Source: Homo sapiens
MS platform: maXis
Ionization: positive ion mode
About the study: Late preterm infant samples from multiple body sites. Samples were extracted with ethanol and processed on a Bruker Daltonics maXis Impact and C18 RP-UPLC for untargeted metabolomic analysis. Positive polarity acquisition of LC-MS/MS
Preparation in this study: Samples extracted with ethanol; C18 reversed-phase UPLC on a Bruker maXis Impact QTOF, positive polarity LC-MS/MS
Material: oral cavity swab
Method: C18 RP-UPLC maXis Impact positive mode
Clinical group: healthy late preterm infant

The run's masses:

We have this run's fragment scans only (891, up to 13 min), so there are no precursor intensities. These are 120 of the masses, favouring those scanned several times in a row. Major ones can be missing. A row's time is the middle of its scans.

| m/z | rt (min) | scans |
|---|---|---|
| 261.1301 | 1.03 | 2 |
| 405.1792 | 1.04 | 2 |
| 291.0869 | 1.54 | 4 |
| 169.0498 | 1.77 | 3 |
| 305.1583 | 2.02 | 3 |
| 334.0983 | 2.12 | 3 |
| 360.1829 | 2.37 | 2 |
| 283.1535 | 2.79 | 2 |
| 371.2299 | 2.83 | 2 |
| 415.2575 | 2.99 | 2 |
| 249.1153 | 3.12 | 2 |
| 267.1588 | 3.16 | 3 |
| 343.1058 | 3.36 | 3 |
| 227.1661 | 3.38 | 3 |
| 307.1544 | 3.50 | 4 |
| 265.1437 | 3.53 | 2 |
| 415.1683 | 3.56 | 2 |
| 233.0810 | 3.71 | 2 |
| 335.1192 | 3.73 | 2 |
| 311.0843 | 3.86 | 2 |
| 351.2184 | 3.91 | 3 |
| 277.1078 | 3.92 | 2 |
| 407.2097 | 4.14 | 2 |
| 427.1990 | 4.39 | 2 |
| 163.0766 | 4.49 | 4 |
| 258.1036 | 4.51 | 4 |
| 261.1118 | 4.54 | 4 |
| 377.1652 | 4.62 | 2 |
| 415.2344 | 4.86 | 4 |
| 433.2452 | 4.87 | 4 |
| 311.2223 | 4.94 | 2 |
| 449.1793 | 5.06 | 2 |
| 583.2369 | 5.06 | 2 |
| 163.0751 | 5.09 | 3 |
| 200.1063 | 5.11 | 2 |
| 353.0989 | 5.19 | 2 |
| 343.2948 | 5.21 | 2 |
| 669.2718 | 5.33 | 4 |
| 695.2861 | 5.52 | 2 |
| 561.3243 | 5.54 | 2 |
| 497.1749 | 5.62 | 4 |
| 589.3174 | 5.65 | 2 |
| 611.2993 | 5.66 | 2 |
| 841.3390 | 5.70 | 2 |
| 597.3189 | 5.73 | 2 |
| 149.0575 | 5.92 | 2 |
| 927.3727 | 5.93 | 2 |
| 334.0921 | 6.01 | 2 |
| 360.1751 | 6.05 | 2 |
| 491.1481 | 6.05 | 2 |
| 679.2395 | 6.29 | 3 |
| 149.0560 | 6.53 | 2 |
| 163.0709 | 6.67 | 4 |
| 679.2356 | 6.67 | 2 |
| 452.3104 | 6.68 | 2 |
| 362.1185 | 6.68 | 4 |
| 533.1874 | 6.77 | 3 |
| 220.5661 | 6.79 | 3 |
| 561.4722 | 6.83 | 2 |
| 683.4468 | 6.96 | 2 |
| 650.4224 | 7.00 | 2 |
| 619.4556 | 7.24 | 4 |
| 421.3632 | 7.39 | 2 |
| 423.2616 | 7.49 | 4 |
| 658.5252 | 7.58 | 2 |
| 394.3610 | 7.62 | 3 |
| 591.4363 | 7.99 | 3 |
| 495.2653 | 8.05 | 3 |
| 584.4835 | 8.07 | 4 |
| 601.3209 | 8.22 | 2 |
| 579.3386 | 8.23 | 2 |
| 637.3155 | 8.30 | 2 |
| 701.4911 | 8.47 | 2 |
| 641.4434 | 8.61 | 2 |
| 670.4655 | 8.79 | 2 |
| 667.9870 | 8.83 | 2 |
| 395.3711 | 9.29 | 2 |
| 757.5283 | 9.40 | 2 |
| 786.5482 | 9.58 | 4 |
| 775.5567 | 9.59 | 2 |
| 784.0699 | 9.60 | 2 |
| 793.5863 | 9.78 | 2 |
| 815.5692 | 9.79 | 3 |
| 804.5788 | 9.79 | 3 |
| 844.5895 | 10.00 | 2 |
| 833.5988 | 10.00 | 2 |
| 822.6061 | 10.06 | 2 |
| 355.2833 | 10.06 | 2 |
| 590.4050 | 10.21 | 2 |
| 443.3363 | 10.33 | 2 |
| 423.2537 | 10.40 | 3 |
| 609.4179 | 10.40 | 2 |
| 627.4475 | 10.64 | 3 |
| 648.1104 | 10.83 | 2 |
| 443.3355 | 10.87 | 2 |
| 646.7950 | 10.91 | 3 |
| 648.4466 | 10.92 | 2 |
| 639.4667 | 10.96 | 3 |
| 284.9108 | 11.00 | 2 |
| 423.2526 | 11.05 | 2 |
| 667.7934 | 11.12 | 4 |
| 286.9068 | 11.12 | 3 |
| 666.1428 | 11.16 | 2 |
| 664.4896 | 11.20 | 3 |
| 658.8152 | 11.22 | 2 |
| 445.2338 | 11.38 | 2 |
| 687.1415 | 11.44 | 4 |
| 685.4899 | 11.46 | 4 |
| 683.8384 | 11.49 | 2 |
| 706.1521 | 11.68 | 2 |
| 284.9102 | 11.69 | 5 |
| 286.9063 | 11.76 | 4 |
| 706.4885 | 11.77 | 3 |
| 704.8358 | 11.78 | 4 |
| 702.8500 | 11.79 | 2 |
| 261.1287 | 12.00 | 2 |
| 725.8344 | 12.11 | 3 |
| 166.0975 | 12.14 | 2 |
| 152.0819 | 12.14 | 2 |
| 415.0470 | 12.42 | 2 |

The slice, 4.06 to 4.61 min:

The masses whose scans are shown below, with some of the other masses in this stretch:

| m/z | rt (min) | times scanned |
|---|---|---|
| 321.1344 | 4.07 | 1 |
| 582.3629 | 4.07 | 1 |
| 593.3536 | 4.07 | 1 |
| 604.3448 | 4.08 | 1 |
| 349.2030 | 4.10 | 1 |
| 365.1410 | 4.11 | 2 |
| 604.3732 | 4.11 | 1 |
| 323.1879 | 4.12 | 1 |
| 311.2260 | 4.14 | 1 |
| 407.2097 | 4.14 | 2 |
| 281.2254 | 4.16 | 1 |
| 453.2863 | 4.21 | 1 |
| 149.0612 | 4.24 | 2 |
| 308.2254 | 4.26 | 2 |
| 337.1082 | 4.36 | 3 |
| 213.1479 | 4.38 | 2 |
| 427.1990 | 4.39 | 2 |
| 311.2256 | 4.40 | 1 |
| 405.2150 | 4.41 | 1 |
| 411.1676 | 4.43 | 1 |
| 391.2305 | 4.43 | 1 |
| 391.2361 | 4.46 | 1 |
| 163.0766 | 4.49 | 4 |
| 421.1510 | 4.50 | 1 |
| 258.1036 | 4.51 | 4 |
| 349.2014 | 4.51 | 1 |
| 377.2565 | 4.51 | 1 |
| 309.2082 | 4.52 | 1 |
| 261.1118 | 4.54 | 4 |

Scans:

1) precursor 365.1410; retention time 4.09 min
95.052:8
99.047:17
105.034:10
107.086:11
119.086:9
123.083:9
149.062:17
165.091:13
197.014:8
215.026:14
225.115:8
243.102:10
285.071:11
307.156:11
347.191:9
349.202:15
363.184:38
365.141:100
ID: Small ions: 107.086 C8H11+. Formula: undetermined. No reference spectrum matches.

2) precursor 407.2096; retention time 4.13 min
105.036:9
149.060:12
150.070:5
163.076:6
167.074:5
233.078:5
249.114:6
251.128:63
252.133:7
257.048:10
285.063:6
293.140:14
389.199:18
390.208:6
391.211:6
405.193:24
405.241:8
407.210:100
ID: Ion formula probably C22H31O7+. This scan alone may not settle the call. Confidence 0.78.
Assigned peaks: 105.036: C7H5O+; 149.060: C9H9O2+; 163.076: C10H11O2+; 249.114: C14H17O4+ loss of C8H14O3; 251.128: C14H19O4+ loss of C8H12O3; 293.140: C16H21O5+ loss of C6H10O2; 389.199: C22H29O6+ loss of H2O; 407.210: precursor

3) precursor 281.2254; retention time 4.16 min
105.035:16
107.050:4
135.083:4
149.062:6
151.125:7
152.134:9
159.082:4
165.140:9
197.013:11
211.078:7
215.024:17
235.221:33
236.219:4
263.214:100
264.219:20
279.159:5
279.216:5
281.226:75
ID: Ion C16H29N2O2+, likely [M+H]+ of C16H28N2O2; structure open. This scan alone may not settle the call. Confidence 0.89.
Assigned peaks: 105.035: C7H5O+; 107.050: C7H7O+ loss of C9H22N2O; 165.140: C10H17N2+ loss of C6H12O2; 263.214: C16H27N2O+ loss of H2O; 281.226: precursor

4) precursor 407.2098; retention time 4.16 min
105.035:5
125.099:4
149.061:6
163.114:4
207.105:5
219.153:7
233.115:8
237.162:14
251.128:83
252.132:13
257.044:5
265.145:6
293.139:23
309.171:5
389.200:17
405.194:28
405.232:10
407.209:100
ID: Ion formula probably C22H31O7+. This scan alone may not settle the call. Confidence 0.80.
Assigned peaks: 105.035: C7H5O+; 149.061: C9H9O2+; 163.114: C11H15O+; 233.115: C14H17O3+ loss of C8H14O4; 237.162: C18H21+ loss of C4H10O7; 251.128: C14H19O4+ loss of C8H12O3; 265.145: C15H21O4+ loss of C7H10O3; 293.139: C16H21O5+ loss of C6H10O2; 309.171: C17H25O5+ loss of C5H6O2; 389.200: C22H29O6+ loss of H2O; 407.209: precursor

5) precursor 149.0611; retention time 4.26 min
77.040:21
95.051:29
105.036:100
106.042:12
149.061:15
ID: Composition C9H9O2+; not identified further. This scan alone may not settle the call. Some main peaks are unassigned, so the spectrum may be mixed.

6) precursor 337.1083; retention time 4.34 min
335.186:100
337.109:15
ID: Ion formula probably C18H18NaO5+. This scan alone may not settle the call. Some main peaks are unassigned, so the spectrum may be mixed.

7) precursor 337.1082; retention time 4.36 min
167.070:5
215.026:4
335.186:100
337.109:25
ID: Ion formula probably C18H18NaO5+. This scan alone may not settle the call. Some main peaks are unassigned, so the spectrum may be mixed.

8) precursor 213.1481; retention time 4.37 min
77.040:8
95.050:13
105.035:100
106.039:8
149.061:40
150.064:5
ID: Ion formula probably C12H21O3+. The call may need more than this one scan. Confidence 0.70.
Assigned peaks: 77.040: C6H5+; 95.050: C6H7O+ loss of C6H14O2; 105.035: C7H5O+

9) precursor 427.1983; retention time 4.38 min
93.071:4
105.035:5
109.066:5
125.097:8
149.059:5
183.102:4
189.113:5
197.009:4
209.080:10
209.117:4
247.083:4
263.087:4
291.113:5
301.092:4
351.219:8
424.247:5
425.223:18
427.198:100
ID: Composition C19H32NaO9+; not identified further. Another ion of the same compound would help confirm this. Confidence 0.92.
Assigned peaks: 93.071: C7H9+; 105.035: C7H5O+; 109.066: C7H9O+; 125.097: C8H13O+; 183.102: C10H15O3+; 189.113: C9H17O4+; 197.009: C8H5O6+; 247.083: C10H15O7+ loss of C9H17NaO2; 263.087: C12H16NaO5+ loss of C7H16O4; 427.198: precursor

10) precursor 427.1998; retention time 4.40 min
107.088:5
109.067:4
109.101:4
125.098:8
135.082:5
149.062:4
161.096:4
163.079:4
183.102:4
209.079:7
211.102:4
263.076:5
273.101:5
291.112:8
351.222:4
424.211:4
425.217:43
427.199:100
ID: Ion formula probably C19H32NaO9+. Another ion of the same compound would help confirm this.

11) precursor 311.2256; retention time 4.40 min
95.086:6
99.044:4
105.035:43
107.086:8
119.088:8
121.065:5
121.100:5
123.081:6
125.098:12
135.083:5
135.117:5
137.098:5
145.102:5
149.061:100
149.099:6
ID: Ion formula probably C18H31O4+. Confidence 0.72.
Assigned peaks: 95.086: C7H11+; 99.044: C5H7O2+; 105.035: C7H5O+; 107.086: C8H11+; 119.088: C9H11+ loss of C9H20O4; 121.065: C8H9O+ loss of C10H22O3; 121.100: C9H13+ loss of C9H18O4; 123.081: C8H11O+ loss of C10H20O3; 125.098: C8H13O+ loss of C10H18O3; 135.117: C10H15+ loss of C8H16O4; 137.098: C9H13O+ loss of C9H18O3; 145.102: C11H13+; 149.061: C9H9O2+

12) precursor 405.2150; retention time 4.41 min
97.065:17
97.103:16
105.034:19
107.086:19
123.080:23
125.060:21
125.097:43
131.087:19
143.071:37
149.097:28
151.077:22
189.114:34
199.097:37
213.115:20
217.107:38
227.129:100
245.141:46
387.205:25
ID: Ion formula probably C19H33O9+.
Assigned peaks: 97.065: C6H9O+; 105.034: C7H5O+; 107.086: C8H11+; 123.080: C8H11O+; 125.060: C7H9O2+; 125.097: C8H13O+; 131.087: C10H11+; 143.071: C7H11O3+; 149.097: C10H13O+; 151.077: C9H11O2+; 189.114: C9H17O4+; 199.097: C10H15O4+; 213.115: C11H17O4+ loss of C8H16O5; 217.107: C10H17O5+ loss of C9H16O4; 227.129: C12H19O4+ loss of C7H14O5; 245.141: C12H21O5+ loss of C7H12O4; 387.205: C19H31O8+ loss of H2O

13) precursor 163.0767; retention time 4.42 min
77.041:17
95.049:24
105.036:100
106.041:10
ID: Composition C10H11O2+; not identified further. Some main peaks are unassigned, so the spectrum may be mixed.

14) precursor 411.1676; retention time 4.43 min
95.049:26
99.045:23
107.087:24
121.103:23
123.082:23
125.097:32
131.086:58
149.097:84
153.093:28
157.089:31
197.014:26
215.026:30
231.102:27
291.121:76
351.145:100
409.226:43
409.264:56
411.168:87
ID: Ion C18H28NaO9+, likely [M+Na]+ of C18H28O9; structure open. This scan alone may not settle the call. Confidence 0.80.
Assigned peaks: 95.049: C6H7O+; 99.045: C5H7O2+; 107.087: C8H11+; 123.082: C8H11O+; 125.097: C8H13O+; 131.086: C10H11+; 149.097: C10H13O+; 231.102: C12H16NaO3+ loss of C6H12O6; 411.168: precursor

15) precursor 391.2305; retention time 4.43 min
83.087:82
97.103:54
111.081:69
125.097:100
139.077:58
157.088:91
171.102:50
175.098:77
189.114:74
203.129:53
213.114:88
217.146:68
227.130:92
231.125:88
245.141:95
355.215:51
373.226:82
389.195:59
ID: Ion formula probably C19H35O8+.
Assigned peaks: 83.087: C6H11+; 97.103: C7H13+; 111.081: C7H11O+; 125.097: C8H13O+; 139.077: C8H11O2+; 171.102: C9H15O3+; 175.098: C8H15O4+; 189.114: C9H17O4+; 203.129: C10H19O4+ loss of C9H16O4; 213.114: C11H17O4+ loss of C8H18O4; 217.146: C11H21O4+ loss of C8H14O4; 227.130: C12H19O4+ loss of C7H16O4; 231.125: C11H19O5+ loss of C8H16O3; 245.141: C12H21O5+ loss of C7H14O3; 355.215: C19H31O6+ loss of 2 H2O; 373.226: C19H33O7+ loss of H2O

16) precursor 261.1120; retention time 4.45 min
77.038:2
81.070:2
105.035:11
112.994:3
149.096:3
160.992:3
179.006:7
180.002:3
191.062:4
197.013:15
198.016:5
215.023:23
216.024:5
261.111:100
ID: Ion formula probably C13H18NaO4+. Another ion of the same compound would help confirm this.

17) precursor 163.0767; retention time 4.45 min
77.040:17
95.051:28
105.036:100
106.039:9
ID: Composition C10H11O2+; not identified further. This scan alone may not settle the call. Some main peaks are unassigned, so the spectrum may be mixed.

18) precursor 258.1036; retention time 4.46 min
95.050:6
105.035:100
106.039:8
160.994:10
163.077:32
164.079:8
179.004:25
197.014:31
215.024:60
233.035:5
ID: Reads as calcium adduct ion (CaC10H20NO4+). Confidence 0.52.

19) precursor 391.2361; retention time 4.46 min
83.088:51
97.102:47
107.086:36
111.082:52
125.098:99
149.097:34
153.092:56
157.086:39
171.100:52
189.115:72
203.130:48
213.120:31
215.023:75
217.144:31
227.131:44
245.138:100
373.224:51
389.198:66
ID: Ion formula probably C19H35O8+.
Assigned peaks: 83.088: C6H11+; 97.102: C7H13+; 107.086: C8H11+; 111.082: C7H11O+; 125.098: C8H13O+; 149.097: C10H13O+; 153.092: C9H13O2+; 157.086: C8H13O3+; 171.100: C9H15O3+; 203.130: C10H19O4+ loss of C9H16O4; 217.144: C11H21O4+ loss of C8H14O4; 227.131: C12H19O4+ loss of C7H16O4; 245.138: C12H21O5+ loss of C7H14O3; 373.224: C19H33O7+ loss of H2O

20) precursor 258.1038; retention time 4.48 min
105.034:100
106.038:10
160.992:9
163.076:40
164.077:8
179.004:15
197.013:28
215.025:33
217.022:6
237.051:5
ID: Reads as calcium adduct ion (CaC10H20NO4+). Confidence 0.52.

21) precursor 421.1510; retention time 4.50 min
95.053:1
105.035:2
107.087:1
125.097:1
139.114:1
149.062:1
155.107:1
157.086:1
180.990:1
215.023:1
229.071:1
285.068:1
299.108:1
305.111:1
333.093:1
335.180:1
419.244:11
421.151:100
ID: Ion formula probably C19H26NaO9+. This scan alone may not settle the call.

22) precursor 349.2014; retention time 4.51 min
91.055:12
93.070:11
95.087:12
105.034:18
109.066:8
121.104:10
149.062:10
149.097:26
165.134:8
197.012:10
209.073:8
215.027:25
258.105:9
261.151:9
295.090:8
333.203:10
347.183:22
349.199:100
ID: Ion formula probably C20H29O5+.

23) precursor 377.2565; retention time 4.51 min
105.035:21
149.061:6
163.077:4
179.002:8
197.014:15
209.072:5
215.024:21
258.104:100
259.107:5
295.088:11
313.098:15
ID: Ion formula probably C19H37O7+. This scan alone may not settle the call. Some main peaks are unassigned, so the spectrum may be mixed.

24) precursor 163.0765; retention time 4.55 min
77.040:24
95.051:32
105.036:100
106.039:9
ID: Composition C10H11O2+; not identified further. Some main peaks are unassigned, so the spectrum may be mixed.

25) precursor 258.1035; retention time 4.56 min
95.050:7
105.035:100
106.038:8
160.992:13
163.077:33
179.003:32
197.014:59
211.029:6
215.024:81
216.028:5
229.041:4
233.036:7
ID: Reads as calcium adduct ion (CaC10H20NO4+). Confidence 0.52.

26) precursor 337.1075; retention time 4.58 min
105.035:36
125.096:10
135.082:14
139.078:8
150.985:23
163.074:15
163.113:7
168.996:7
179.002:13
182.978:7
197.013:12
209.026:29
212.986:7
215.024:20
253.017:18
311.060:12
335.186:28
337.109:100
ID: Ion formula probably C18H18NaO5+. This scan alone may not settle the call.

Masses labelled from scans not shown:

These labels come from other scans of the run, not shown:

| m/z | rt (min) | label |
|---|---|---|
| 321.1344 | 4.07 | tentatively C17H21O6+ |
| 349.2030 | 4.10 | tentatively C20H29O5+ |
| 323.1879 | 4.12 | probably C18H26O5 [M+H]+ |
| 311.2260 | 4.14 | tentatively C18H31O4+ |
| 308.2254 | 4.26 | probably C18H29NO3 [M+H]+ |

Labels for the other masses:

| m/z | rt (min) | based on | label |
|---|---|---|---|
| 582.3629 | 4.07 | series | probably a PEG-type polymer or detergent, in a series 44.026 Da apart in neutral mass |
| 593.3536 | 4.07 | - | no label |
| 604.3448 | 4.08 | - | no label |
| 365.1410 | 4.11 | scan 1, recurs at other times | no label (perhaps background, or a peak's tail) |
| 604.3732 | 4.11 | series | probably a PEG-type polymer or detergent, in a series 44.026 Da apart in neutral mass |
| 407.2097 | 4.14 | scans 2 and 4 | tentatively C22H31O7+ |
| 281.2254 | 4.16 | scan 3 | probably C16H28N2O2 [M+H]+ |
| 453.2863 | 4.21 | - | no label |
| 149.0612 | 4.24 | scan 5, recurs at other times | probably C9H9O2+ (the spectrum may be mixed) (perhaps background, or a peak's tail) |
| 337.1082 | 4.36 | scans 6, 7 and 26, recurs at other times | tentatively C18H18NaO5+ (the spectrum may be mixed) (perhaps background, or a peak's tail) |
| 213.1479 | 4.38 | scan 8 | tentatively C12H21O3+ |
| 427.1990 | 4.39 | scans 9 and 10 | probably C19H32NaO9+ |
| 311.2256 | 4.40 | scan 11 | tentatively C18H31O4+ |
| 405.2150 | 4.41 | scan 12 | tentatively C19H33O9+ |
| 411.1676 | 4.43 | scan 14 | probably C18H28O9 [M+Na]+ |
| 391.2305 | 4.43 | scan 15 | tentatively C19H35O8+ |
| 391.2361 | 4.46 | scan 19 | tentatively C19H35O8+ |
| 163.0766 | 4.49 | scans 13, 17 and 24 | probably C10H11O2+ (the spectrum may be mixed) |
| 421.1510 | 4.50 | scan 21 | tentatively C19H26NaO9+ |
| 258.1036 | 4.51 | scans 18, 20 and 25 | probably a calcium adduct ion |
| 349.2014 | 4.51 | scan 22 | tentatively C20H29O5+ |
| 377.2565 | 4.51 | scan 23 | tentatively C19H37O7+ (the spectrum may be mixed) |
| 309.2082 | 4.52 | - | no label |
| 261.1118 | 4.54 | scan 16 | tentatively C13H18NaO4+ |